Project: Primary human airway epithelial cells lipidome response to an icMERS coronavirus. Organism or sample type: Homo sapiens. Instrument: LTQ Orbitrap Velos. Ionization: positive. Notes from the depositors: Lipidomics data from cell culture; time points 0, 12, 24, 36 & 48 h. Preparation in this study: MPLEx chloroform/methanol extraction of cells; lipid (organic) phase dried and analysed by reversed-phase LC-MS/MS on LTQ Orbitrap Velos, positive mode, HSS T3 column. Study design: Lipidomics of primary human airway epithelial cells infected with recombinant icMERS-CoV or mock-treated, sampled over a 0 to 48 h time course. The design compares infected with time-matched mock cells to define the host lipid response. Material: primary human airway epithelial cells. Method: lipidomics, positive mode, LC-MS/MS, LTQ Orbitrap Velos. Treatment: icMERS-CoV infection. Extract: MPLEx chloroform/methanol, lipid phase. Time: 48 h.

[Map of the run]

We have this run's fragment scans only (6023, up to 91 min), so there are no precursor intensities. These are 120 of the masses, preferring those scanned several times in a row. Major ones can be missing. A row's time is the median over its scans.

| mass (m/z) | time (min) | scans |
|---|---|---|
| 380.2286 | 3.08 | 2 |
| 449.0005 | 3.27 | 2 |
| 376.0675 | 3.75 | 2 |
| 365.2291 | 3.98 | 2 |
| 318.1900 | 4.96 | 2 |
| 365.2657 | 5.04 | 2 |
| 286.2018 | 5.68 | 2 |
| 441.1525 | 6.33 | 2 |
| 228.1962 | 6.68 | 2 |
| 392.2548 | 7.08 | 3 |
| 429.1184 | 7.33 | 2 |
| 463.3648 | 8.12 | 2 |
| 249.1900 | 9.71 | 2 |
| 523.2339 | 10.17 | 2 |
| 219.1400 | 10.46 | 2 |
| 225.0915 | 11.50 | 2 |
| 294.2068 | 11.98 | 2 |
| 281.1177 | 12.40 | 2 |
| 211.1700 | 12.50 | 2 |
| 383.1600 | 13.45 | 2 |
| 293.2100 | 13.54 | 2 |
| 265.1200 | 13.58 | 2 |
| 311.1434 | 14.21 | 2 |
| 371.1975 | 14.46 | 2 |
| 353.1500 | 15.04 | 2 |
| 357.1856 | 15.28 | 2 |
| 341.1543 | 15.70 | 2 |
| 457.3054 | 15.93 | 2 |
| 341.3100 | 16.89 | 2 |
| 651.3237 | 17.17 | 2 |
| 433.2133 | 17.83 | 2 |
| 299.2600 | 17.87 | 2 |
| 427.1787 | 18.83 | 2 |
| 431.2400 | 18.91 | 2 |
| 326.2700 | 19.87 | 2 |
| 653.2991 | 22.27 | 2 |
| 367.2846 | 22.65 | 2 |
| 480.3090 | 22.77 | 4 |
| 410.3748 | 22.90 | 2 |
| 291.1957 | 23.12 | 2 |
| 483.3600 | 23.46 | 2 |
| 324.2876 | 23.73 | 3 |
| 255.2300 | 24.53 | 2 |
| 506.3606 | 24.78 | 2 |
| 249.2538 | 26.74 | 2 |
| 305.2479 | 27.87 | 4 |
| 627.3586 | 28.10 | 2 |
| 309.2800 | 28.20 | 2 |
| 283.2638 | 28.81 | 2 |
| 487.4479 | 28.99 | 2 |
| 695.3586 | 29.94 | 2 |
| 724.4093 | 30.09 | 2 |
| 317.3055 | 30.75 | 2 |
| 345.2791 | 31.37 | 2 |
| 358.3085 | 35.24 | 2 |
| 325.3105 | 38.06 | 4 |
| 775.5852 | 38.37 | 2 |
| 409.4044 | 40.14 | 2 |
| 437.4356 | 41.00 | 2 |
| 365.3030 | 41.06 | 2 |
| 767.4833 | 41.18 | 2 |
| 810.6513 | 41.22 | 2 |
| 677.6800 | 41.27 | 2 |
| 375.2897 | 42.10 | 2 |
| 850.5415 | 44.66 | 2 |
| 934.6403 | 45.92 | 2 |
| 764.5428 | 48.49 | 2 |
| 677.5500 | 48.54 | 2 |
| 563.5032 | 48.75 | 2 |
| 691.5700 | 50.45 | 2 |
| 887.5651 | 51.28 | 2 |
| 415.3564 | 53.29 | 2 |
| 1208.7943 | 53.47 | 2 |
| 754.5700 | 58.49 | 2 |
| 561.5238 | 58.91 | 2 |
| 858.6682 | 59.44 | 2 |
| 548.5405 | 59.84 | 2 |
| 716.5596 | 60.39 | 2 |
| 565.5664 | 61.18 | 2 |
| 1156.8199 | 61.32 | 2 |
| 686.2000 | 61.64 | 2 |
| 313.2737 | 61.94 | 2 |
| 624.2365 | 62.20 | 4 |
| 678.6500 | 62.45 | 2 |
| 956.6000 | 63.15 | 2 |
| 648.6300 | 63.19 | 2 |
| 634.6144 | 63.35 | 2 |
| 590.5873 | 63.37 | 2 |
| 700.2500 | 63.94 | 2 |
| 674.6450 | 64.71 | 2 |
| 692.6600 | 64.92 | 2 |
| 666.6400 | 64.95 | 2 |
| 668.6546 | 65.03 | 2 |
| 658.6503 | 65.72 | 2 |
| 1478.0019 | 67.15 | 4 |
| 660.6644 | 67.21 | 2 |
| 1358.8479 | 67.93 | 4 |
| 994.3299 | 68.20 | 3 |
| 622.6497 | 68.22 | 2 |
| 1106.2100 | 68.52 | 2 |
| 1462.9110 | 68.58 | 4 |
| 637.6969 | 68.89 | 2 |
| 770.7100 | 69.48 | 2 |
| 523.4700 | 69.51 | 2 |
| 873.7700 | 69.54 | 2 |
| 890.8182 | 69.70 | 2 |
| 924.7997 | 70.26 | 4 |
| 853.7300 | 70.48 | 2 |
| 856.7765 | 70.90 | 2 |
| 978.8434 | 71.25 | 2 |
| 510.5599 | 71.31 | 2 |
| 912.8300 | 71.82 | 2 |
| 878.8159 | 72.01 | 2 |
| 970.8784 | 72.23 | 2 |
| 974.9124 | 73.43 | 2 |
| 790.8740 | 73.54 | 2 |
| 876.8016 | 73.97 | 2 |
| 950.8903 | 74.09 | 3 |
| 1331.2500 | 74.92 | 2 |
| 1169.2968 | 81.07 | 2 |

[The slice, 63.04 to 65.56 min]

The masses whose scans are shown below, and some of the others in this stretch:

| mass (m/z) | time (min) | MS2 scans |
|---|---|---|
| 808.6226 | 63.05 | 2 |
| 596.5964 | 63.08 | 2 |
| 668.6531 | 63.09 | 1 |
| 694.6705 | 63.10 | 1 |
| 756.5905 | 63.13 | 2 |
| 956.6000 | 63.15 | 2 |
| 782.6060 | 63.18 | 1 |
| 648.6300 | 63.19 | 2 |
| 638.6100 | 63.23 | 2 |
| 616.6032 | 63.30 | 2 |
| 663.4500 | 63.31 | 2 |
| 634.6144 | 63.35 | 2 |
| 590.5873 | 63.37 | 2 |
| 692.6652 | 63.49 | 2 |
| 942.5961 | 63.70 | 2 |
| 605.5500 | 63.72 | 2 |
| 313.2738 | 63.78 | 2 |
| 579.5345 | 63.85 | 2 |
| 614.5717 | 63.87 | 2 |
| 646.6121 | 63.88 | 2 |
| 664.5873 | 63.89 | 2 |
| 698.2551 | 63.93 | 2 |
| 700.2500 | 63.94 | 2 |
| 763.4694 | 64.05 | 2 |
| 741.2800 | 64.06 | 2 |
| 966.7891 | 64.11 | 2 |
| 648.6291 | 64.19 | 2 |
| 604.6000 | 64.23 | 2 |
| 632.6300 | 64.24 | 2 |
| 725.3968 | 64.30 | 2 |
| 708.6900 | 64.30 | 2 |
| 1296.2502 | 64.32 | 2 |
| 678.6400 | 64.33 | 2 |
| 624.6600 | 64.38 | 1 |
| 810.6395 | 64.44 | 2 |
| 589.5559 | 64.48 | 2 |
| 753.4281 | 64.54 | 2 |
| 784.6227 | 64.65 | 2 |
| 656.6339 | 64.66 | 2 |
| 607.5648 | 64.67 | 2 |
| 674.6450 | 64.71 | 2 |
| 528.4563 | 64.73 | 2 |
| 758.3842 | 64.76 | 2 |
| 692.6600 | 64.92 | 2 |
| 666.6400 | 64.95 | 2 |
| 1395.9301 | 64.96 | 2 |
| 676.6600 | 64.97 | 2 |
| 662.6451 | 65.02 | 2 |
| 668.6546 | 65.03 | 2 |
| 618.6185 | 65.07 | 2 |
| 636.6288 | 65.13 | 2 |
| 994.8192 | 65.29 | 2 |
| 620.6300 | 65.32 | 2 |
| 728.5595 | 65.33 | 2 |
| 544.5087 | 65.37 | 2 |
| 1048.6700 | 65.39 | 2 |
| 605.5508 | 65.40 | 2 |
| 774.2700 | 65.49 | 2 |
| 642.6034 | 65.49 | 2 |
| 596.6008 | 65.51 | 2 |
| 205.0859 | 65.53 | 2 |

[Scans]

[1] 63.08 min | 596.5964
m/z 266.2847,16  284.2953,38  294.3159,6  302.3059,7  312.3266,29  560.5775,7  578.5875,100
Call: C38H77NO3, seen as [M+H]+: Cer 38:0;O2. Sum composition; the individual chains are not resolved. (ceramide).
Peaks:
- 266.2847 C18H36N+
- 284.2953 C18H38NO+
- 294.3159 C20H40N+
- 302.3059 C18H40NO2+
- 312.3266 C20H42NO+
- 560.5775 C38H74NO+ loss of 2 H2O
- 578.5875 C38H76NO2+ loss of H2O

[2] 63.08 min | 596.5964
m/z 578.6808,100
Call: The ion is C38H78NO3+. This scan alone may not settle the call. Much of the strong signal is not assigned to this ion.

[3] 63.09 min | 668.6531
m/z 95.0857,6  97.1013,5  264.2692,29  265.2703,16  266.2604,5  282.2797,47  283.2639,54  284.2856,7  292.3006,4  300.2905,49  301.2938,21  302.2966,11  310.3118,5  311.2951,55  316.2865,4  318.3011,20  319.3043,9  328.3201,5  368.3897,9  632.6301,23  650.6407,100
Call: The ion is C42H86NO4+. Confidence 1.00. Class: Sphingolipids.
Peaks:
- 95.0857 C7H11+
- 97.1013 C7H13+
- 264.2692 C18H34N+
- 282.2797 C18H36NO+
- 283.2639 C18H35O2+
- 292.3006 C20H38N+
- 300.2905 C18H38NO2+
- 310.3118 C20H40NO+
- 311.2951 C20H39O2+
- 316.2865 C18H38NO3+
- 318.3011 C18H40NO3+
- 328.3201 C20H42NO2+
- 368.3897 C24H50NO+

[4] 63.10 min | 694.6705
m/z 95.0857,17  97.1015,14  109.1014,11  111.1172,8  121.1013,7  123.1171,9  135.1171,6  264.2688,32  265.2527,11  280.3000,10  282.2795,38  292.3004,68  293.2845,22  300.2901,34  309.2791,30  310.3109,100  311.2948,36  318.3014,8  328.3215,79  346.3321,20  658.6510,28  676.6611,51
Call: Ion C44H88NO4+, likely [M+H]+ of C44H87NO4; structure open. Confidence 0.95. Class: Sphingolipids.
Peaks:
- 95.0857 C7H11+
- 97.1015 C7H13+
- 109.1014 C8H13+
- 111.1172 C8H15+
- 121.1013 C9H13+
- 123.1171 C9H15+
- 135.1171 C10H15+
- 264.2688 C18H34N+
- 265.2527 C18H33O+
- 280.3000 C19H38N+
- 282.2795 C18H36NO+
- 292.3004 C20H38N+
- 293.2845 C20H37O+
- 300.2901 C18H38NO2+
- 309.2791 C20H37O2+
- 310.3109 C20H40NO+
- 311.2948 C20H39O2+
- 318.3014 C18H40NO3+
- 328.3215 C20H42NO2+
- 346.3321 C20H44NO3+
- 658.6510 C44H84NO2+ loss of 2 H2O
- 676.6611 C44H86NO3+ loss of H2O

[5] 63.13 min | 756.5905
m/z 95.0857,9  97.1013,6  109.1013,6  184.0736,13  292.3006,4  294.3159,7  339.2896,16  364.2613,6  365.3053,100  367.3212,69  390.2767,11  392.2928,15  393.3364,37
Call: The ion is C43H83NO7P+. Confidence 1.00. Class: Glycerophospholipids.
Peaks:
- 95.0857 C7H11+
- 97.1013 C7H13+
- 109.1013 C8H13+
- 184.0736 C5H15NO4P+
- 292.3006 C20H38N+
- 294.3159 C20H40N+
- 339.2896 C21H39O3+
- 364.2613 C18H39NO4P+
- 365.3053 C23H41O3+
- 367.3212 C23H43O3+
- 390.2767 C20H41NO4P+
- 392.2928 C20H43NO4P+
- 393.3364 C25H45O3+

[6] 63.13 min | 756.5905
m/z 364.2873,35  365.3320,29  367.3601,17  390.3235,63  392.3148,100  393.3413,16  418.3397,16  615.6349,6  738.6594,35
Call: Probably PE O-38:3, C43H82NO7P, as [M+H]+. This scan alone may not settle the call. Confidence 0.71.
Peaks:
- 364.2873 C22H38NO3+
- 392.3148 C24H42NO3+
- 393.3413 C28H43N+•

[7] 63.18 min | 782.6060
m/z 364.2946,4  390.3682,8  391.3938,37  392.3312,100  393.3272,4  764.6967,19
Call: Ion formula probably C45H85NO7P+. Confidence 0.72.
Peaks:
- 391.3938 C27H51O+

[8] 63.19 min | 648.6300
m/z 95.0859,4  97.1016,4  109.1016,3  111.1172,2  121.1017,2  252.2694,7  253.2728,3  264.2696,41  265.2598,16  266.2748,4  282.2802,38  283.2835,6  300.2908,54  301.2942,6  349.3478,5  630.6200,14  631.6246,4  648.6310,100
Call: Cer 18:1;O2/24:1, C42H81NO3, [M+H]+; ceramide by its class-specific fragments.
Peaks:
- 95.0859 C7H11+
- 97.1016 C7H13+
- 109.1016 C8H13+
- 111.1172 C8H15+
- 121.1017 C9H13+
- 252.2694 C17H34N+
- 264.2696 C18H34N+
- 282.2802 C18H36NO+
- 300.2908 C18H38NO2+
- 349.3478 C24H45O+
- 630.6200 C42H80NO2+ loss of H2O
- 648.6310 C42H82NO3+ (precursor)

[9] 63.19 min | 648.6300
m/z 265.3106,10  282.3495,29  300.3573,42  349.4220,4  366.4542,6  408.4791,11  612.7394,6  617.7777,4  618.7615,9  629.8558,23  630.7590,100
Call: The ion is C42H82NO3+. This scan alone may not settle the call. Much of the strong signal is not assigned to this ion.

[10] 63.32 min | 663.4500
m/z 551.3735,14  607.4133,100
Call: The ion is C42H64O4P+. This scan alone may not settle the call. Much of the strong signal is not assigned to this ion.

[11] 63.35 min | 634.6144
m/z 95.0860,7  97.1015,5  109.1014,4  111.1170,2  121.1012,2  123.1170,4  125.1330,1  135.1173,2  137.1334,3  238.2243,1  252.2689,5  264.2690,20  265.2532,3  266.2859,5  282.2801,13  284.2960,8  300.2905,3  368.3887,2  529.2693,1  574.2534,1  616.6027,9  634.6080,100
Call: Fragments are those of a ceramide. Mass fits Cer 18:1;O2/23:1, C41H79NO3, as [M+H]+. Double-bond positions are not determined.
Peaks:
- 95.0860 C7H11+
- 97.1015 C7H13+
- 109.1014 C8H13+
- 111.1170 C8H15+
- 121.1012 C9H13+
- 123.1170 C9H15+
- 125.1330 C9H17+
- 135.1173 C10H15+
- 137.1334 C10H17+
- 252.2689 C17H34N+
- 264.2690 C18H34N+
- 265.2532 C18H33O+
- 266.2859 C18H36N+
- 282.2801 C18H36NO+
- 284.2960 C18H38NO+
- 300.2905 C18H38NO2+
- 368.3887 C24H50NO+
- 616.6027 C41H78NO2+ loss of H2O
- 634.6080 C41H80NO3+ (precursor)

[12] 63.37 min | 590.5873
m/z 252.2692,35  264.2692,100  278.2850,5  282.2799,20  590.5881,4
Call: Lipid: Cer 18:1;O2/21:0 (C39H77NO3, [M+H-H2O]+). Double-bond positions are not determined.
Peaks:
- 252.2692 C17H34N+
- 264.2692 C18H34N+
- 278.2850 C19H36N+
- 282.2799 C18H36NO+
- 590.5881 C39H76NO2+ (precursor)

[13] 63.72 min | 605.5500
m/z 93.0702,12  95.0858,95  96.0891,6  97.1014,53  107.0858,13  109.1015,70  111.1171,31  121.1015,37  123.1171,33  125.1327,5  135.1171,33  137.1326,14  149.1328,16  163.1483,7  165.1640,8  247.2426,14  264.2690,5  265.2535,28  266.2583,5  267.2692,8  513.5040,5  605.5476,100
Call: Ion C39H73O4+, likely [M+H-H2O]+ of C39H74O5; structure open. Confidence 0.94. Class: Glycerolipids.
Peaks:
- 93.0702 C7H9+
- 95.0858 C7H11+
- 97.1014 C7H13+
- 107.0858 C8H11+
- 109.1015 C8H13+
- 111.1171 C8H15+
- 121.1015 C9H13+
- 123.1171 C9H15+
- 125.1327 C9H17+
- 135.1171 C10H15+
- 137.1326 C10H17+
- 149.1328 C11H17+
- 163.1483 C12H19+
- 165.1640 C12H21+
- 247.2426 C18H31+
- 265.2535 C18H33O+
- 267.2692 C18H35O+
- 513.5040 C36H65O+ loss of C3H8O3
- 605.5476 C39H73O4+ (precursor)

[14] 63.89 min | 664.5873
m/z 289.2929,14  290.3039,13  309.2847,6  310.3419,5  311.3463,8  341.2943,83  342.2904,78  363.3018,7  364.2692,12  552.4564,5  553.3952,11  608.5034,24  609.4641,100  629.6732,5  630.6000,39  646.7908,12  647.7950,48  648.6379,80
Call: Ion formula probably C41H78NO5+.

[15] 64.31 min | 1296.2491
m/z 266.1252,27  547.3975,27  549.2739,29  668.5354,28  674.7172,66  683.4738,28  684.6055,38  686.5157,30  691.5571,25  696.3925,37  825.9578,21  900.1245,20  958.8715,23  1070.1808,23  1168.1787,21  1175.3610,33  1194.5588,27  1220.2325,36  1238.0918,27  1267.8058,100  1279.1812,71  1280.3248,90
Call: Ion formula probably C84H163N2O6+. This ion alone may not settle the call. Much of the strong signal is not assigned to this ion.

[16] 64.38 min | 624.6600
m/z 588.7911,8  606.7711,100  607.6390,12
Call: Likely inorganic or metal-containing ion. Confidence 0.65.

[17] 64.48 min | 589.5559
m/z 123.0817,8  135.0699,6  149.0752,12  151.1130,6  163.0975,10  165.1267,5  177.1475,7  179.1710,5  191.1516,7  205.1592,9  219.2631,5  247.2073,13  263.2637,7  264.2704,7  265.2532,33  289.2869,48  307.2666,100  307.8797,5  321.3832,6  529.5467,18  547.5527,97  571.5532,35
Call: Ion formula probably C39H73O3+.

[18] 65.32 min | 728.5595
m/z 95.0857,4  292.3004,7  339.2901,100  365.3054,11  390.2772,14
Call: Ion C41H79NO7P+, likely [M+H]+ of C41H78NO7P; structure open. Confidence 0.97. Class: Glycerophospholipids.
Peaks:
- 95.0857 C7H11+
- 292.3004 C20H38N+
- 339.2901 C21H39O3+
- 365.3054 C23H41O3+
- 390.2772 C20H41NO4P+

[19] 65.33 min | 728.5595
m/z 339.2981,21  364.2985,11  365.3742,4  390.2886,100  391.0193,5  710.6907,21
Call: Tentatively the lipid PE 36:1 (C41H80NO8P, [M+H-H2O]+). Confidence 0.62.

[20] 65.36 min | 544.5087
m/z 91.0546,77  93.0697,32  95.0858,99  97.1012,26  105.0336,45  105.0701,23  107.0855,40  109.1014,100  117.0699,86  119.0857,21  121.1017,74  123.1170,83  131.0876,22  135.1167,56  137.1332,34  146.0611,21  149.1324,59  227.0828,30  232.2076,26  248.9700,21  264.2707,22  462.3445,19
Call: Ion formula probably C36H66NO2+. Confidence 0.54.
Peaks:
- 91.0546 C7H7+
- 93.0697 C7H9+
- 95.0858 C7H11+
- 97.1012 C7H13+
- 105.0336 C7H5O+
- 105.0701 C8H9+
- 107.0855 C8H11+
- 109.1014 C8H13+
- 117.0699 C9H9+
- 119.0857 C9H11+
- 121.1017 C9H13+
- 123.1170 C9H15+
- 135.1167 C10H15+
- 137.1332 C10H17+
- 146.0611 C9H8NO+
- 149.1324 C11H17+
- 232.2076 C16H26N+

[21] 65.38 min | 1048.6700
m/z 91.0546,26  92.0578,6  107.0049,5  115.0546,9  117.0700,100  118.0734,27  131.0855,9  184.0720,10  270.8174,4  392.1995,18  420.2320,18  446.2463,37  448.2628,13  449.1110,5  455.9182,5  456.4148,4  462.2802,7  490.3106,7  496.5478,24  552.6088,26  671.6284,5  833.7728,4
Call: Low-mass fragments fit 131.0855 C10H11+, 117.0700 C9H9+, 115.0546 C9H7+, 91.0546 C7H7+.

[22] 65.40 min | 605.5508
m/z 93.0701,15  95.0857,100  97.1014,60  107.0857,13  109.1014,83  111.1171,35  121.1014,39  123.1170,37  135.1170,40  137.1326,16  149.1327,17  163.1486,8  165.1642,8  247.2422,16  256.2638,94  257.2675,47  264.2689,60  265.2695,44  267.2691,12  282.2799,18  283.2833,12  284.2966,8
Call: The ion is C39H73O4+. Confidence 1.00. Class: Glycerolipids.
Peaks:
- 93.0701 C7H9+
- 95.0857 C7H11+
- 97.1014 C7H13+
- 107.0857 C8H11+
- 109.1014 C8H13+
- 111.1171 C8H15+
- 121.1014 C9H13+
- 123.1170 C9H15+
- 135.1170 C10H15+
- 137.1326 C10H17+
- 149.1327 C11H17+
- 163.1486 C12H19+
- 165.1642 C12H21+
- 247.2422 C18H31+
- 267.2691 C18H35O+

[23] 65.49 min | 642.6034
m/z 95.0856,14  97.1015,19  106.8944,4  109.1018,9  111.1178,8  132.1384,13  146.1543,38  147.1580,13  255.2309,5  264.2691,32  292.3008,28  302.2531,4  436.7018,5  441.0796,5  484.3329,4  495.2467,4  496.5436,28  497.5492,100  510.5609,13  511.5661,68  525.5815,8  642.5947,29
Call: Ion formula probably C39H80NO5+. Confidence 0.77.
Peaks:
- 95.0856 C7H11+
- 97.1015 C7H13+
- 109.1018 C8H13+
- 111.1178 C8H15+
- 132.1384 C7H18NO+
- 146.1543 C8H20NO+
- 255.2309 C16H31O2+
- 264.2691 C18H34N+
- 292.3008 C20H38N+
- 496.5436 C33H70NO+
- 510.5609 C34H72NO+

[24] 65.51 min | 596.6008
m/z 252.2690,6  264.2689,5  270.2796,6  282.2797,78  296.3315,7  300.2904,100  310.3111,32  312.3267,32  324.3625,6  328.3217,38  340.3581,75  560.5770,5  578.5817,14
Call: Formula candidates: C38H78NO3+ 0.57. Top candidate: [M+H]+ of C38H77NO3. Assuming C38H78NO3+: peaks explained: 560.5770 C38H74NO+, 340.3581 C22H46NO+, 328.3217 C20H42NO2+, 324.3625 C22H46N+, 312.3267 C20H42NO+, 310.3111 C20H40NO+, 300.2904 C18H38NO2+, 296.3315 C20H42N+, 282.2797 C18H36NO+, 270.2796 C17H36NO+, 264.2689 C18H34N+, 252.2690 C17H34N+.

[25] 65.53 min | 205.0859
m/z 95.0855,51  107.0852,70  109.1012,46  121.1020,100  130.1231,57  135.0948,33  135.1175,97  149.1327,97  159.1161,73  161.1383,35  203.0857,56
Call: Ion formula probably C12H13O3+.

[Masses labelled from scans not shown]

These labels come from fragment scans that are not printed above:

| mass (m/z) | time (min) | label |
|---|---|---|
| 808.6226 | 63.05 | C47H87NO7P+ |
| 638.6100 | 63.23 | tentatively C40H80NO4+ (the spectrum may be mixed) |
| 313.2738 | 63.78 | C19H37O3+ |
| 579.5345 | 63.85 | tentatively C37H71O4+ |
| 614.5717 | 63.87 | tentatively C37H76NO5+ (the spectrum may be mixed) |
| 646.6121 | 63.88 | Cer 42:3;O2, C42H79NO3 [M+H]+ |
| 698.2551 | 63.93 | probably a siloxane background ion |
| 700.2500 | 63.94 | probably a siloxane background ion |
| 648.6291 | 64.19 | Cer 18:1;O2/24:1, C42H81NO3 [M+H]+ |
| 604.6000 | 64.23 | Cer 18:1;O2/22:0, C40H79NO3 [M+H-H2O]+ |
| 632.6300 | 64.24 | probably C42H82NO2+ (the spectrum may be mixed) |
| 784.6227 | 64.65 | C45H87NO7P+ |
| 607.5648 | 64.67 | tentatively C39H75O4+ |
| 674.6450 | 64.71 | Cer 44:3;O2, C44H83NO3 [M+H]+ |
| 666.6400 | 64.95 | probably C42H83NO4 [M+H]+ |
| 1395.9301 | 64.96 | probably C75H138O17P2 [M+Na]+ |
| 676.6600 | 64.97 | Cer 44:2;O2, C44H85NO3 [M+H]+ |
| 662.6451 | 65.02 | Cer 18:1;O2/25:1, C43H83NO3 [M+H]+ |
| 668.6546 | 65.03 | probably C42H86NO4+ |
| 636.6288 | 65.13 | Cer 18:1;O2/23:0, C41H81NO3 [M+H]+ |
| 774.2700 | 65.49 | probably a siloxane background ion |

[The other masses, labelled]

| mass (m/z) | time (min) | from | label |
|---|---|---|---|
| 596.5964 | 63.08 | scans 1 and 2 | putatively Cer 38:0;O2, C38H77NO3 [M+H]+ |
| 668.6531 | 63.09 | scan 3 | C42H86NO4+ |
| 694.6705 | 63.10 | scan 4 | probably C44H87NO4 [M+H]+ |
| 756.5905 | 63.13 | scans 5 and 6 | likely PE O-38:3, C43H82NO7P [M+H]+ |
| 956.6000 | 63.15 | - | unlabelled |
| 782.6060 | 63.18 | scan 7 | tentatively C45H85NO7P+ |
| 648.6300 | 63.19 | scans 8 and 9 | Cer 18:1;O2/24:1, C42H81NO3 [M+H]+ |
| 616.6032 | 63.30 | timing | probably [M+H-H2O]+ of the molecule that gives 634.6144 (Cer 18:1;O2/23:1) |
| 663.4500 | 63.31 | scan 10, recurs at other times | probably C42H64O4P+ (the spectrum may be mixed) (perhaps background, or a peak's tail) |
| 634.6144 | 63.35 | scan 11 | Cer 18:1;O2/23:1, C41H79NO3 [M+H]+ |
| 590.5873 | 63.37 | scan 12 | Cer 18:1;O2/21:0, C39H77NO3 [M+H-H2O]+ |
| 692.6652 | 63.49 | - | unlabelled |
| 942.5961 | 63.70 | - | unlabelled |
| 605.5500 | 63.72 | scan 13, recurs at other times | probably C39H74O5 [M+H-H2O]+ (perhaps background, or a peak's tail) |
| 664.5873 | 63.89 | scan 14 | tentatively C41H78NO5+ |
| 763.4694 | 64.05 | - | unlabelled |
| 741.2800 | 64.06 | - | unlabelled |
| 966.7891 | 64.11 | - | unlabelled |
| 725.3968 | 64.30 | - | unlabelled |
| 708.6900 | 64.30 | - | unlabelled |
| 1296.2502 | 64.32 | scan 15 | tentatively C84H163N2O6+ (the spectrum may be mixed) |
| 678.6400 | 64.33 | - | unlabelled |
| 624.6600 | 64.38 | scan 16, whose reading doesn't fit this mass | unlabelled |
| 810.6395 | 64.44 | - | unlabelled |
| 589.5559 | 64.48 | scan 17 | tentatively C39H73O3+ |
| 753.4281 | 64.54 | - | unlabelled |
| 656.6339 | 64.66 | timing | probably [M+H-H2O]+ of the molecule that gives 674.6450 (Cer 44:3;O2) |
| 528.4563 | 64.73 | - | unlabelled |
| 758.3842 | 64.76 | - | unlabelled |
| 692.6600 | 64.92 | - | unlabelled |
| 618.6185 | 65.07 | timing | probably [M+H-H2O]+ of the molecule that gives 636.6288 (Cer 18:1;O2/23:0) |
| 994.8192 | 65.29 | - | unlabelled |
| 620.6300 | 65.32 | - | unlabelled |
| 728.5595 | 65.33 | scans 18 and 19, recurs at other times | tentatively PE 36:1, C41H80NO8P [M+H-H2O]+ (perhaps background, or a peak's tail) |
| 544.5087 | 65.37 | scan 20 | tentatively C36H66NO2+ |
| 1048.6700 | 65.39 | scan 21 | unlabelled |
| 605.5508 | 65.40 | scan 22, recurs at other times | C39H73O4+ (perhaps background, or a peak's tail) |
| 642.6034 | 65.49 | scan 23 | tentatively C39H80NO5+ |
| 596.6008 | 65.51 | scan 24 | unlabelled |
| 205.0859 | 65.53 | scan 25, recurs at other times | tentatively C12H13O3+ (perhaps background, or a peak's tail) |

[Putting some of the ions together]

- At 63.35 min, 2 masses probably come from one molecule, Cer 18:1;O2/23:1 (C41H79NO3): 634.6144 [M+H]+ and 616.6032 [M+H-H2O]+.
- At 64.71 min, 2 masses probably come from one molecule, Cer 44:3;O2 (C44H83NO3): 674.6450 [M+H]+ and 656.6339 [M+H-H2O]+.
- At 65.13 min, 2 masses probably come from one molecule, Cer 18:1;O2/23:0 (C41H81NO3): 636.6288 [M+H]+ and 618.6185 [M+H-H2O]+.